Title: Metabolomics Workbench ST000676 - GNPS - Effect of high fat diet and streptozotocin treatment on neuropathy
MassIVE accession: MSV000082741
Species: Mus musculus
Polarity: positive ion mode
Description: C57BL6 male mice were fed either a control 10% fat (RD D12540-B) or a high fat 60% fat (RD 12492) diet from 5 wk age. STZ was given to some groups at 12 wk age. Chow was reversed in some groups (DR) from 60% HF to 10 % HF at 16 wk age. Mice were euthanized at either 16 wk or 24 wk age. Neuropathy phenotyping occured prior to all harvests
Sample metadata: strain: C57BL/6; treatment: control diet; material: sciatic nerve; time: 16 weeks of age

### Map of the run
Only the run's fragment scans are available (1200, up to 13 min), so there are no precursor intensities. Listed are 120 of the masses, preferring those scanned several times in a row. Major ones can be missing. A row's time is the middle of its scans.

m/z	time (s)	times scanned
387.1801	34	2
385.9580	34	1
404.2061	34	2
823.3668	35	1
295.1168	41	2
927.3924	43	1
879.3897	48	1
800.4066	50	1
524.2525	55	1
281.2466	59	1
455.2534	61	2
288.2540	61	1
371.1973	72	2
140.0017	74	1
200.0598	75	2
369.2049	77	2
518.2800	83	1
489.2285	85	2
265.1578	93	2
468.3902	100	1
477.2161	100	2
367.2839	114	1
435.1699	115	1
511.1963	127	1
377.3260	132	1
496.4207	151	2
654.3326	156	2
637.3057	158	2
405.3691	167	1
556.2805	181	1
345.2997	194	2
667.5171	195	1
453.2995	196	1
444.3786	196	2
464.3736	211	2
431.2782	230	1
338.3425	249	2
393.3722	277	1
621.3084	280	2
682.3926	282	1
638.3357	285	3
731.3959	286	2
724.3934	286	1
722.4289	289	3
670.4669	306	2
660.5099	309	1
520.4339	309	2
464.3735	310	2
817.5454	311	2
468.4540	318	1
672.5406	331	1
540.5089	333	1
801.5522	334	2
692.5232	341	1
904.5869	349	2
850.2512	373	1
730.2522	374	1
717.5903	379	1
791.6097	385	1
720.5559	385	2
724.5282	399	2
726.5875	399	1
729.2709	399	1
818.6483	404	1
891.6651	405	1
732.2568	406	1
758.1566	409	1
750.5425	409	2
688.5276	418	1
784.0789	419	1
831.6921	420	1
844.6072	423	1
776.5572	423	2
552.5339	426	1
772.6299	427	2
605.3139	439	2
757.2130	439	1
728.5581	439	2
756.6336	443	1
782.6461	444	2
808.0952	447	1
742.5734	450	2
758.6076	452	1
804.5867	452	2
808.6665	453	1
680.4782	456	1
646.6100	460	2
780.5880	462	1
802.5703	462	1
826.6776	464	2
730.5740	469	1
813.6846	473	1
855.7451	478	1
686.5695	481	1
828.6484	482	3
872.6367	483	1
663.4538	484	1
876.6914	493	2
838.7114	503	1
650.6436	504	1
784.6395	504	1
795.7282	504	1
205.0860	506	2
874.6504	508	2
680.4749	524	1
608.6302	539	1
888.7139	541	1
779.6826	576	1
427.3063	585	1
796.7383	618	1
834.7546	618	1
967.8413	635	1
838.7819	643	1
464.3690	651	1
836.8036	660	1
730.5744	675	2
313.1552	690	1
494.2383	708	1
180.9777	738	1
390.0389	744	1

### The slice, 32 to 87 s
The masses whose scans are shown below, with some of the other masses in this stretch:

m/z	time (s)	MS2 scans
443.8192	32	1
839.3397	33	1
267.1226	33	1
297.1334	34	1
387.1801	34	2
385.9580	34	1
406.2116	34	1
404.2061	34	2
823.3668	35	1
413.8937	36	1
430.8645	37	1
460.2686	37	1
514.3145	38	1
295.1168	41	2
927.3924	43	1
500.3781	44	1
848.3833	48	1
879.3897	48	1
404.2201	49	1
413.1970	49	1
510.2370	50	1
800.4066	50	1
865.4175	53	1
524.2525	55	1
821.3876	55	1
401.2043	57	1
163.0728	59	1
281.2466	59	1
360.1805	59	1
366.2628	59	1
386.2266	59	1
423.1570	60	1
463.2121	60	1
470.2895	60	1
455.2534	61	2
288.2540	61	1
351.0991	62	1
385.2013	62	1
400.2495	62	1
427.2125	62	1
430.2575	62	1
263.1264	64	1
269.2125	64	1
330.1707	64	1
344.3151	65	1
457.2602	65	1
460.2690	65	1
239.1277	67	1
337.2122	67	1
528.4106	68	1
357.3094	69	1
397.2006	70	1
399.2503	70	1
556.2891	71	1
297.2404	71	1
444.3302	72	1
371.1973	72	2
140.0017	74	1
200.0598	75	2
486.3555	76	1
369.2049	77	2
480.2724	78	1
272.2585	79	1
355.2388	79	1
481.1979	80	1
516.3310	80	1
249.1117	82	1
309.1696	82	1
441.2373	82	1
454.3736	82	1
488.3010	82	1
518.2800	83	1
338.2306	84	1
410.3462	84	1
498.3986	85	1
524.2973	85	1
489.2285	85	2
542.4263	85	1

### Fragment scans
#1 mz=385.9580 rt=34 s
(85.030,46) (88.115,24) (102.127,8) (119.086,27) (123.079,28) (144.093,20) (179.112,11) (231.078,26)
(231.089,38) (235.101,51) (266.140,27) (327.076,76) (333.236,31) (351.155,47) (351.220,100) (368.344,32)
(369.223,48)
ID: By mass alone: 119.086 C9H11+, 102.127 C6H16N+.

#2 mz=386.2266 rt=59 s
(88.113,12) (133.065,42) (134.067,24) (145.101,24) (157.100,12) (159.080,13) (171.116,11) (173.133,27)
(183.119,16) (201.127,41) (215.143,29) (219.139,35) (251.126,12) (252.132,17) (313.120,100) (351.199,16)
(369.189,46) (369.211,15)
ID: By mass alone: 173.133 C13H17+, 157.100 C12H13+, 145.101 C11H13+, 88.113 C5H14N+.

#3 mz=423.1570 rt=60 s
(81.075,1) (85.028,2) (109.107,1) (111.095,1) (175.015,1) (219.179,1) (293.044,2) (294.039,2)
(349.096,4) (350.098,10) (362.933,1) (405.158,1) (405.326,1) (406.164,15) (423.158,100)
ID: The ion is C23H28KO5+. Another ion of the same compound would help confirm this.

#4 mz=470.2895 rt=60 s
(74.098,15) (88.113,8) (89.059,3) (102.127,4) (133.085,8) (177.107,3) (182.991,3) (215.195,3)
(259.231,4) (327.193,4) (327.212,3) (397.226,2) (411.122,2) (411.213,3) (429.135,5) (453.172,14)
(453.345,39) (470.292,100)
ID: Best ion formula, uncertain: C28H40NO5+. Another ion of the same compound would help confirm this.

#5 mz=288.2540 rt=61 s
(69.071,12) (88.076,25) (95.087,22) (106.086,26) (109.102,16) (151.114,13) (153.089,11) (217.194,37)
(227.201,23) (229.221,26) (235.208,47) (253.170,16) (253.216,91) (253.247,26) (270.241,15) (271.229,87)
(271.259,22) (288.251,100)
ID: Precursor loses NH3 to 271.229, H2O + NH3 to 253.216. By mass alone: 106.086 C4H12NO2+, 88.076 C4H10NO+.

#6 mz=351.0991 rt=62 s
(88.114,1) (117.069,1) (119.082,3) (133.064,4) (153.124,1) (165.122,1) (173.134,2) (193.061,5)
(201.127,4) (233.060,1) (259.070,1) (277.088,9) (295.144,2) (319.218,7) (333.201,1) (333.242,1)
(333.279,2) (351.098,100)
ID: Best ion formula, uncertain: C19H20KO4+. Another ion of the same compound would help confirm this.

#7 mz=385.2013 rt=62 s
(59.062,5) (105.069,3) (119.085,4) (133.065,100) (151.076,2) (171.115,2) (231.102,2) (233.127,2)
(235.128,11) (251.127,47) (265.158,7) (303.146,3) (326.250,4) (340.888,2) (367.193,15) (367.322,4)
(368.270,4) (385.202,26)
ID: Likely formula C23H28O5 ([M+H]+, ion C23H29O5+).
Annotated peaks: 385.202: C23H29O5+ precursor; 265.158: C19H21O+; 251.127: C14H19O4+; 133.065: C9H9O+

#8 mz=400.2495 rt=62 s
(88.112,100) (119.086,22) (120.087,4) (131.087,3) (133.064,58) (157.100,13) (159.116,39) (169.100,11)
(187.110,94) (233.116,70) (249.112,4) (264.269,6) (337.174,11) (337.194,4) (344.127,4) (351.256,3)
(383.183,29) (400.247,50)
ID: By mass alone: 159.116 C12H15+, 119.086 C9H11+, 88.112 C5H14N+.

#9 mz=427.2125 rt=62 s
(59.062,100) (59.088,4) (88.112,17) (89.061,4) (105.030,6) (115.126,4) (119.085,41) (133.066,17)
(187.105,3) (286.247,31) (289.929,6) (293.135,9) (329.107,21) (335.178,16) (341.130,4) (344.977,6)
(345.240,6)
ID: By mass alone: 119.085 C9H11+, 88.112 C5H14N+.

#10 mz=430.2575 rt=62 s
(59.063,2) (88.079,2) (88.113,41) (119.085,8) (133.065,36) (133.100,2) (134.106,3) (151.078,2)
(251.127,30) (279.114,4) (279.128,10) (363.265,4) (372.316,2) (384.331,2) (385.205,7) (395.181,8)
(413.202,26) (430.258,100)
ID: By mass alone: 119.085 C9H11+, 88.113 C5H14N+.

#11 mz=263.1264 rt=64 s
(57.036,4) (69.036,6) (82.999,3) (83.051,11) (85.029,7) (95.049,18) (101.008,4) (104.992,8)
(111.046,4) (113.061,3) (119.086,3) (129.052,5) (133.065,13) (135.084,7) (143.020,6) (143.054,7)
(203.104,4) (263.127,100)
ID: The ion is C15H19O4+. This scan alone may not settle the call.

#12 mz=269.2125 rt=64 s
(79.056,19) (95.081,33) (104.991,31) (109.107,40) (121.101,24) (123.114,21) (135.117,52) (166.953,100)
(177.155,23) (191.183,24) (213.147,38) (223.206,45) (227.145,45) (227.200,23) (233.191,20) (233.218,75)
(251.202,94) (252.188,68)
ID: Precursor loses H2O to 251.202, 2 H2O to 233.191. By mass alone: 135.117 C10H15+, 121.101 C9H13+.

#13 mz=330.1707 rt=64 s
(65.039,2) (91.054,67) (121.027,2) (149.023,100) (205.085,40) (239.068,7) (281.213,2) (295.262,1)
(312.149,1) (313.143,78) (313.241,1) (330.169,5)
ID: [M+NH4]+ of C19H20O4: Benzyl butyl phthalate, CCCCOC(=O)c1ccccc1C(=O)OCc1ccccc1, or an isomer much like it. Class: Benzene and substituted derivatives.
Annotated peaks: 330.169: C19H24NO4+ precursor; 313.143: C19H21O4+; 205.085: C12H13O3+; 149.023: C8H5O3+; 91.054: C7H7+

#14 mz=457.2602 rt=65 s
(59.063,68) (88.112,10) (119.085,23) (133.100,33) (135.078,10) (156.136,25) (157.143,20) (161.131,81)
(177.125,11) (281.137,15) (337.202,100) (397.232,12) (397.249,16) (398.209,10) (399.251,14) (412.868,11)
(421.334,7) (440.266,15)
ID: By mass alone: 119.085 C9H11+, 88.112 C5H14N+.

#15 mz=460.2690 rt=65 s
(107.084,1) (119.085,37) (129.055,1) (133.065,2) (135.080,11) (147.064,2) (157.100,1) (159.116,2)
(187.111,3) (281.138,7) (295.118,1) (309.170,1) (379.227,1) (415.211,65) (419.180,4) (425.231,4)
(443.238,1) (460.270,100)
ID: Best ion formula, uncertain: C26H38NO6+.
Annotated peaks: 460.270: C26H38NO6+ precursor; 425.231: C26H33O5+; 415.211: C24H31O6+; 281.138: C15H21O5+; 187.111: C13H15O+; 135.080: C9H11O+; 119.085: C9H11+

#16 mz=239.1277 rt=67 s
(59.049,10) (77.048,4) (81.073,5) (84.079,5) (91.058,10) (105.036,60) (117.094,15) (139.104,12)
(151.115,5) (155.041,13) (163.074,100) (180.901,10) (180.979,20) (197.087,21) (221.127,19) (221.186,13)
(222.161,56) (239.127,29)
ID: Likely formula C13H18O4 ([M+H]+, ion C13H19O4+).

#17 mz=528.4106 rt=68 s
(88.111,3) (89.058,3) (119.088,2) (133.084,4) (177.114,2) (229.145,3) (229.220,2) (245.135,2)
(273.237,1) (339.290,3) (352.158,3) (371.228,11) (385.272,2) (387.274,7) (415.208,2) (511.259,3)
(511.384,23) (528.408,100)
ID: Tentatively CCCCCCCCCCOCCOCCOCCOCCOCCOCCOCCOCCO or a related isomer (C26H54O9, [M+NH4]+). This scan alone may not settle the call.
Annotated peaks: 528.408: C26H58NO9+ precursor; 511.384: C26H55O9+; 371.228: C16H35O9+; 229.145: C15H19NO+•

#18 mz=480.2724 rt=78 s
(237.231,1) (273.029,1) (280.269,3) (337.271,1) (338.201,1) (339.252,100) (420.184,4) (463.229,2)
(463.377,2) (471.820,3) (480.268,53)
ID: The ion is C22H43NO8P+. Class: Glycerophospholipids. This scan alone may not settle the call.
Annotated peaks: 480.268: C22H43NO8P+ precursor; 339.252: C20H35O4+

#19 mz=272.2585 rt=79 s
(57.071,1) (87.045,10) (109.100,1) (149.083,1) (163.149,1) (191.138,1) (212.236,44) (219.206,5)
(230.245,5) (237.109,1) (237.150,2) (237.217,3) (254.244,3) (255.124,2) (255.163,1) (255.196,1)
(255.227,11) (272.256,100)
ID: Tentatively N-dodecyl-N-(2-hydroxyethyl)acetamide, CCCCCCCCCCCCN(CCO)C(C)=O or a related isomer (C16H33NO2, [M+H]+). This scan alone may not settle the call.
Annotated peaks: 272.256: C16H34NO2+ precursor; 212.236: C14H30N+; 87.045: C4H7O2+

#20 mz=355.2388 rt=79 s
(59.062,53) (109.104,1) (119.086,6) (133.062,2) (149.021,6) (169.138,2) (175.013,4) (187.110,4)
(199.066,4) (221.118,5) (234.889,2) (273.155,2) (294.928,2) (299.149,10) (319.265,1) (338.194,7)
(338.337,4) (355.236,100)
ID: Best ion formula, uncertain: C22H31N2O2+. Another ion of the same compound would help confirm this.

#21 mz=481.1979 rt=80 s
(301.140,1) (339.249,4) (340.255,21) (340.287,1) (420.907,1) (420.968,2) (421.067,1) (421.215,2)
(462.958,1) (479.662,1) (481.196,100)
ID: Best ion formula, uncertain: C26H34KO6+. Another ion of the same compound would help confirm this.

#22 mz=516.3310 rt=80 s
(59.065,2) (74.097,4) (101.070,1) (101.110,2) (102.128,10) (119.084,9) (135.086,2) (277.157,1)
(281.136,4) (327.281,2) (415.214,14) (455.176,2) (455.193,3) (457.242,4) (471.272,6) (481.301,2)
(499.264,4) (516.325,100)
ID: Precursor loses C2H7N to 471.272. By mass alone: 102.128 C6H16N+.

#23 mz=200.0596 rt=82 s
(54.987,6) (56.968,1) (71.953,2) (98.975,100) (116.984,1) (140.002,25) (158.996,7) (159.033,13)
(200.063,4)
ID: Reads as calcium adduct ion (CaC7H14NO3+).

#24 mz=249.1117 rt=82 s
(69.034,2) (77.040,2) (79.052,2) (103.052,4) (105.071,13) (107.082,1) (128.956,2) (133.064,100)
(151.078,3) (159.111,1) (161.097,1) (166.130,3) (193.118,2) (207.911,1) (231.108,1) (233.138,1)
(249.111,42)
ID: Tentative formulas, best first: C14H17O4+, score 0.93. The first would be C14H16O4 as [M+H]+. Under C14H17O4+: peaks explained: 133.064 C9H9O+, 105.071 C8H9+.

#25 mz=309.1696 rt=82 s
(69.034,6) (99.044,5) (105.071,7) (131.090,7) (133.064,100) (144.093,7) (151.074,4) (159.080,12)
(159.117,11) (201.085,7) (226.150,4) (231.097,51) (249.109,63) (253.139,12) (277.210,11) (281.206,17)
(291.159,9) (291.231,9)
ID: Best ion formula, uncertain: C17H25O5+. This scan alone may not settle the call.

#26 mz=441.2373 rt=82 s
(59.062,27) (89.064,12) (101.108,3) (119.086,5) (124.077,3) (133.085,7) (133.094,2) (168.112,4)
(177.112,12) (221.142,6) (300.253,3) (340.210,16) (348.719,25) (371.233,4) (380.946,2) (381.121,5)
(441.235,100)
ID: By mass alone: 119.086 C9H11+, 101.108 C5H13N2+.

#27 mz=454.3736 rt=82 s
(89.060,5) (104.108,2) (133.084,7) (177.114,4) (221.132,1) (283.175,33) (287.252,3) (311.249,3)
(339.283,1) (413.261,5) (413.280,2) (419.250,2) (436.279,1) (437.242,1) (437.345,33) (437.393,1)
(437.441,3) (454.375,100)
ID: Likely formula C23H48O7 ([M+NH4]+, ion C23H52NO7+). Class: Organooxygen compounds. This scan alone may not settle the call.
Annotated peaks: 454.375: C23H52NO7+ precursor; 437.345: C23H49O7+; 283.175: C12H27O7+; 177.114: C11H15NO+•; 89.060: C4H9O2+
Candidates for C23H48O7 [M+NH4]+, with the chance of each: 36% CCCCCCCCCCCOCCOCCOCCOCCOCCOCCO; 64% none of these

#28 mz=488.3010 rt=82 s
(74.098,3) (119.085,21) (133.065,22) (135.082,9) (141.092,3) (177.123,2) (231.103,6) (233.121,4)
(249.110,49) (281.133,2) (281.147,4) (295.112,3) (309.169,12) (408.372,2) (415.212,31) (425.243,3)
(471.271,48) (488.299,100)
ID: Best ion formula, uncertain: C28H42NO6+.
Annotated peaks: 488.299: C28H42NO6+ precursor; 471.271: C28H39O6+; 415.212: C24H31O6+; 309.169: C17H25O5+; 231.103: C17H13N+•; 141.092: C8H13O2+; 133.065: C9H9O+; 119.085: C9H11+

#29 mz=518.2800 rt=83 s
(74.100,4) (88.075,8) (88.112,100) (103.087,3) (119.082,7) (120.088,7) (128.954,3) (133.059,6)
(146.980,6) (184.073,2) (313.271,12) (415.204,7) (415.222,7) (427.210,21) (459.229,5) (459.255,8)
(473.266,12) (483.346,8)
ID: By mass alone: 88.112 C5H14N+, 88.075 C4H10NO+.

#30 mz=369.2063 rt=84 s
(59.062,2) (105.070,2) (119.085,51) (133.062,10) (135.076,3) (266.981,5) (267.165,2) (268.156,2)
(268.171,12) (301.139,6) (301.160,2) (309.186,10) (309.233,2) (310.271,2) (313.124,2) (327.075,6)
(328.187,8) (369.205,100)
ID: Best ion formula, uncertain: C23H29O4+. This scan alone may not settle the call.
Annotated peaks: 369.205: C23H29O4+ precursor; 309.186: C21H25O2+; 301.160: C22H21O+; 119.085: C9H11+

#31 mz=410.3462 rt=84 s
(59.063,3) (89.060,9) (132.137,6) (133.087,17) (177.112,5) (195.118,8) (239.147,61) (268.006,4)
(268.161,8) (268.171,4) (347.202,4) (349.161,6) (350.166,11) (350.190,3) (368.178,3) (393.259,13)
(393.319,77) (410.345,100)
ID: Likely formula C21H44O6 ([M+NH4]+, ion C21H48NO6+). Class: Organooxygen compounds. This scan alone may not settle the call.
Annotated peaks: 410.345: C21H48NO6+ precursor; 393.319: C21H45O6+; 239.147: C10H23O6+
Candidates for C21H44O6 [M+NH4]+, with the chance of each: 42% 2-[2-[2-[2-(2-undecoxyethoxy)ethoxy]ethoxy]ethoxy]ethanol, CCCCCCCCCCCOCCOCCOCCOCCOCCO; 3% CCCCCCCC(C)CCOCCOCCOCCOCCOCCO; 3% CC(C)CCCCCCCCOCCOCCOCCOCCOCCO; 52% none of these

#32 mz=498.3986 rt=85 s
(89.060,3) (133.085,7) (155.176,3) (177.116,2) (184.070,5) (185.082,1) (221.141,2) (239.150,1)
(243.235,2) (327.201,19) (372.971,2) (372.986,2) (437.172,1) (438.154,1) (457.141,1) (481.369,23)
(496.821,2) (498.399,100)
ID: The ion is C25H56NO8+. This scan alone may not settle the call.

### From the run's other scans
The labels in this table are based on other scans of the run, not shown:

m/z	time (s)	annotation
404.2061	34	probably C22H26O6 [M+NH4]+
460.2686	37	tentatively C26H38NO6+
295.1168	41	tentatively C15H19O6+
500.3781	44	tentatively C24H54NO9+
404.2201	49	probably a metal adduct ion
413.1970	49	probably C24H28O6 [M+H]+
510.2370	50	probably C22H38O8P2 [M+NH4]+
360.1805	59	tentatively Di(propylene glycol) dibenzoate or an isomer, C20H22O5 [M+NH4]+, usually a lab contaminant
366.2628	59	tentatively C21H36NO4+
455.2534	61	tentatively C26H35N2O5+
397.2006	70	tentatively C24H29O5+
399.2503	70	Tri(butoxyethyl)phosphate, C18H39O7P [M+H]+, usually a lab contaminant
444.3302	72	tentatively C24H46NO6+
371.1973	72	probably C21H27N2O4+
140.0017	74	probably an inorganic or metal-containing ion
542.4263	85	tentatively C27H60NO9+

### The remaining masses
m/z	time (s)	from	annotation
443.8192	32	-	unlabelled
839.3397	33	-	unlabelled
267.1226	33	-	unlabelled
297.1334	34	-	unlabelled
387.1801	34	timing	probably [M+H]+ of the molecule that gives 404.2061 (C22H26O6)
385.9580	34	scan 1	unlabelled
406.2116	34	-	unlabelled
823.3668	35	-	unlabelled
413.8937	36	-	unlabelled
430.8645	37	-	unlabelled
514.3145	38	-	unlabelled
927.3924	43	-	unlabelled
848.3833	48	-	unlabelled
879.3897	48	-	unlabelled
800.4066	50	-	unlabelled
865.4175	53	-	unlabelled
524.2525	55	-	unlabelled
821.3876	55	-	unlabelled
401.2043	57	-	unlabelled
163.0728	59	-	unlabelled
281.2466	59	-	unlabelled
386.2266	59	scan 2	unlabelled
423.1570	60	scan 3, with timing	probably [M+K]+ of the molecule that gives 385.2013 (C23H28O5)
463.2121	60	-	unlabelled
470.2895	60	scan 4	tentatively C28H40NO5+
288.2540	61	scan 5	unlabelled
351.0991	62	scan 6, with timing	probably [M+K]+ of the molecule that gives 330.1707 (Benzyl butyl phthalate or an isomer), usually a lab contaminant
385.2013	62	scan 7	probably C23H28O5 [M+H]+
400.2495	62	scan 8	unlabelled
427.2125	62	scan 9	unlabelled
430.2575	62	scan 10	unlabelled
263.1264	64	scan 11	probably C15H19O4+
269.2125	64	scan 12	unlabelled
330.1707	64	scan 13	Benzyl butyl phthalate or an isomer, C19H20O4 [M+NH4]+, usually a lab contaminant
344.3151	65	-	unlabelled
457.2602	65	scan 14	unlabelled
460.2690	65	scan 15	tentatively C26H38NO6+
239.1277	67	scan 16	probably C13H18O4 [M+H]+
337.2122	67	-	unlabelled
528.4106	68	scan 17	tentatively CCCCCCCCCCOCCOCCOCCOCCOCCOCCOCCOCCO or an isomer, C26H54O9 [M+NH4]+, usually a lab contaminant
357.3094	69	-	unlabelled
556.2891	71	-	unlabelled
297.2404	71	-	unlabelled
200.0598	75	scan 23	probably a calcium adduct ion
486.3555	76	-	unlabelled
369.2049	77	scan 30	tentatively C23H29O4+
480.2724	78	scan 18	probably C22H43NO8P+
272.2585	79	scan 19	tentatively N-dodecyl-N-(2-hydroxyethyl)acetamide or an isomer, C16H33NO2 [M+H]+, usually a lab contaminant
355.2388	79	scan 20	tentatively C22H31N2O2+
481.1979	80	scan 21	tentatively C26H34KO6+
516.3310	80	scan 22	unlabelled
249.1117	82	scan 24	unlabelled
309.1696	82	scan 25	tentatively C17H25O5+
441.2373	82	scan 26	unlabelled
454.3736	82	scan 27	probably C23H48O7 [M+NH4]+
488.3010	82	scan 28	tentatively C28H42NO6+
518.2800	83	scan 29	unlabelled
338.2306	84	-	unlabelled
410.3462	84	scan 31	probably C21H44O6 [M+NH4]+
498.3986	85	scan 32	probably C25H56NO8+
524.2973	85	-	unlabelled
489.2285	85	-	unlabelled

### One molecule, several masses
- At 34 s, 2 masses probably come from one molecule, C22H26O6: 404.2061 [M+NH4]+ and 387.1801 [M+H]+.
- At 62 s, 2 masses probably come from one molecule, C23H28O5: 385.2013 [M+H]+ and 423.1570 [M+K]+.
- At 64 s, 2 masses probably come from one molecule, Benzyl butyl phthalate or an isomer (C19H20O4), usually a lab contaminant: 330.1707 [M+NH4]+ and 351.0991 [M+K]+.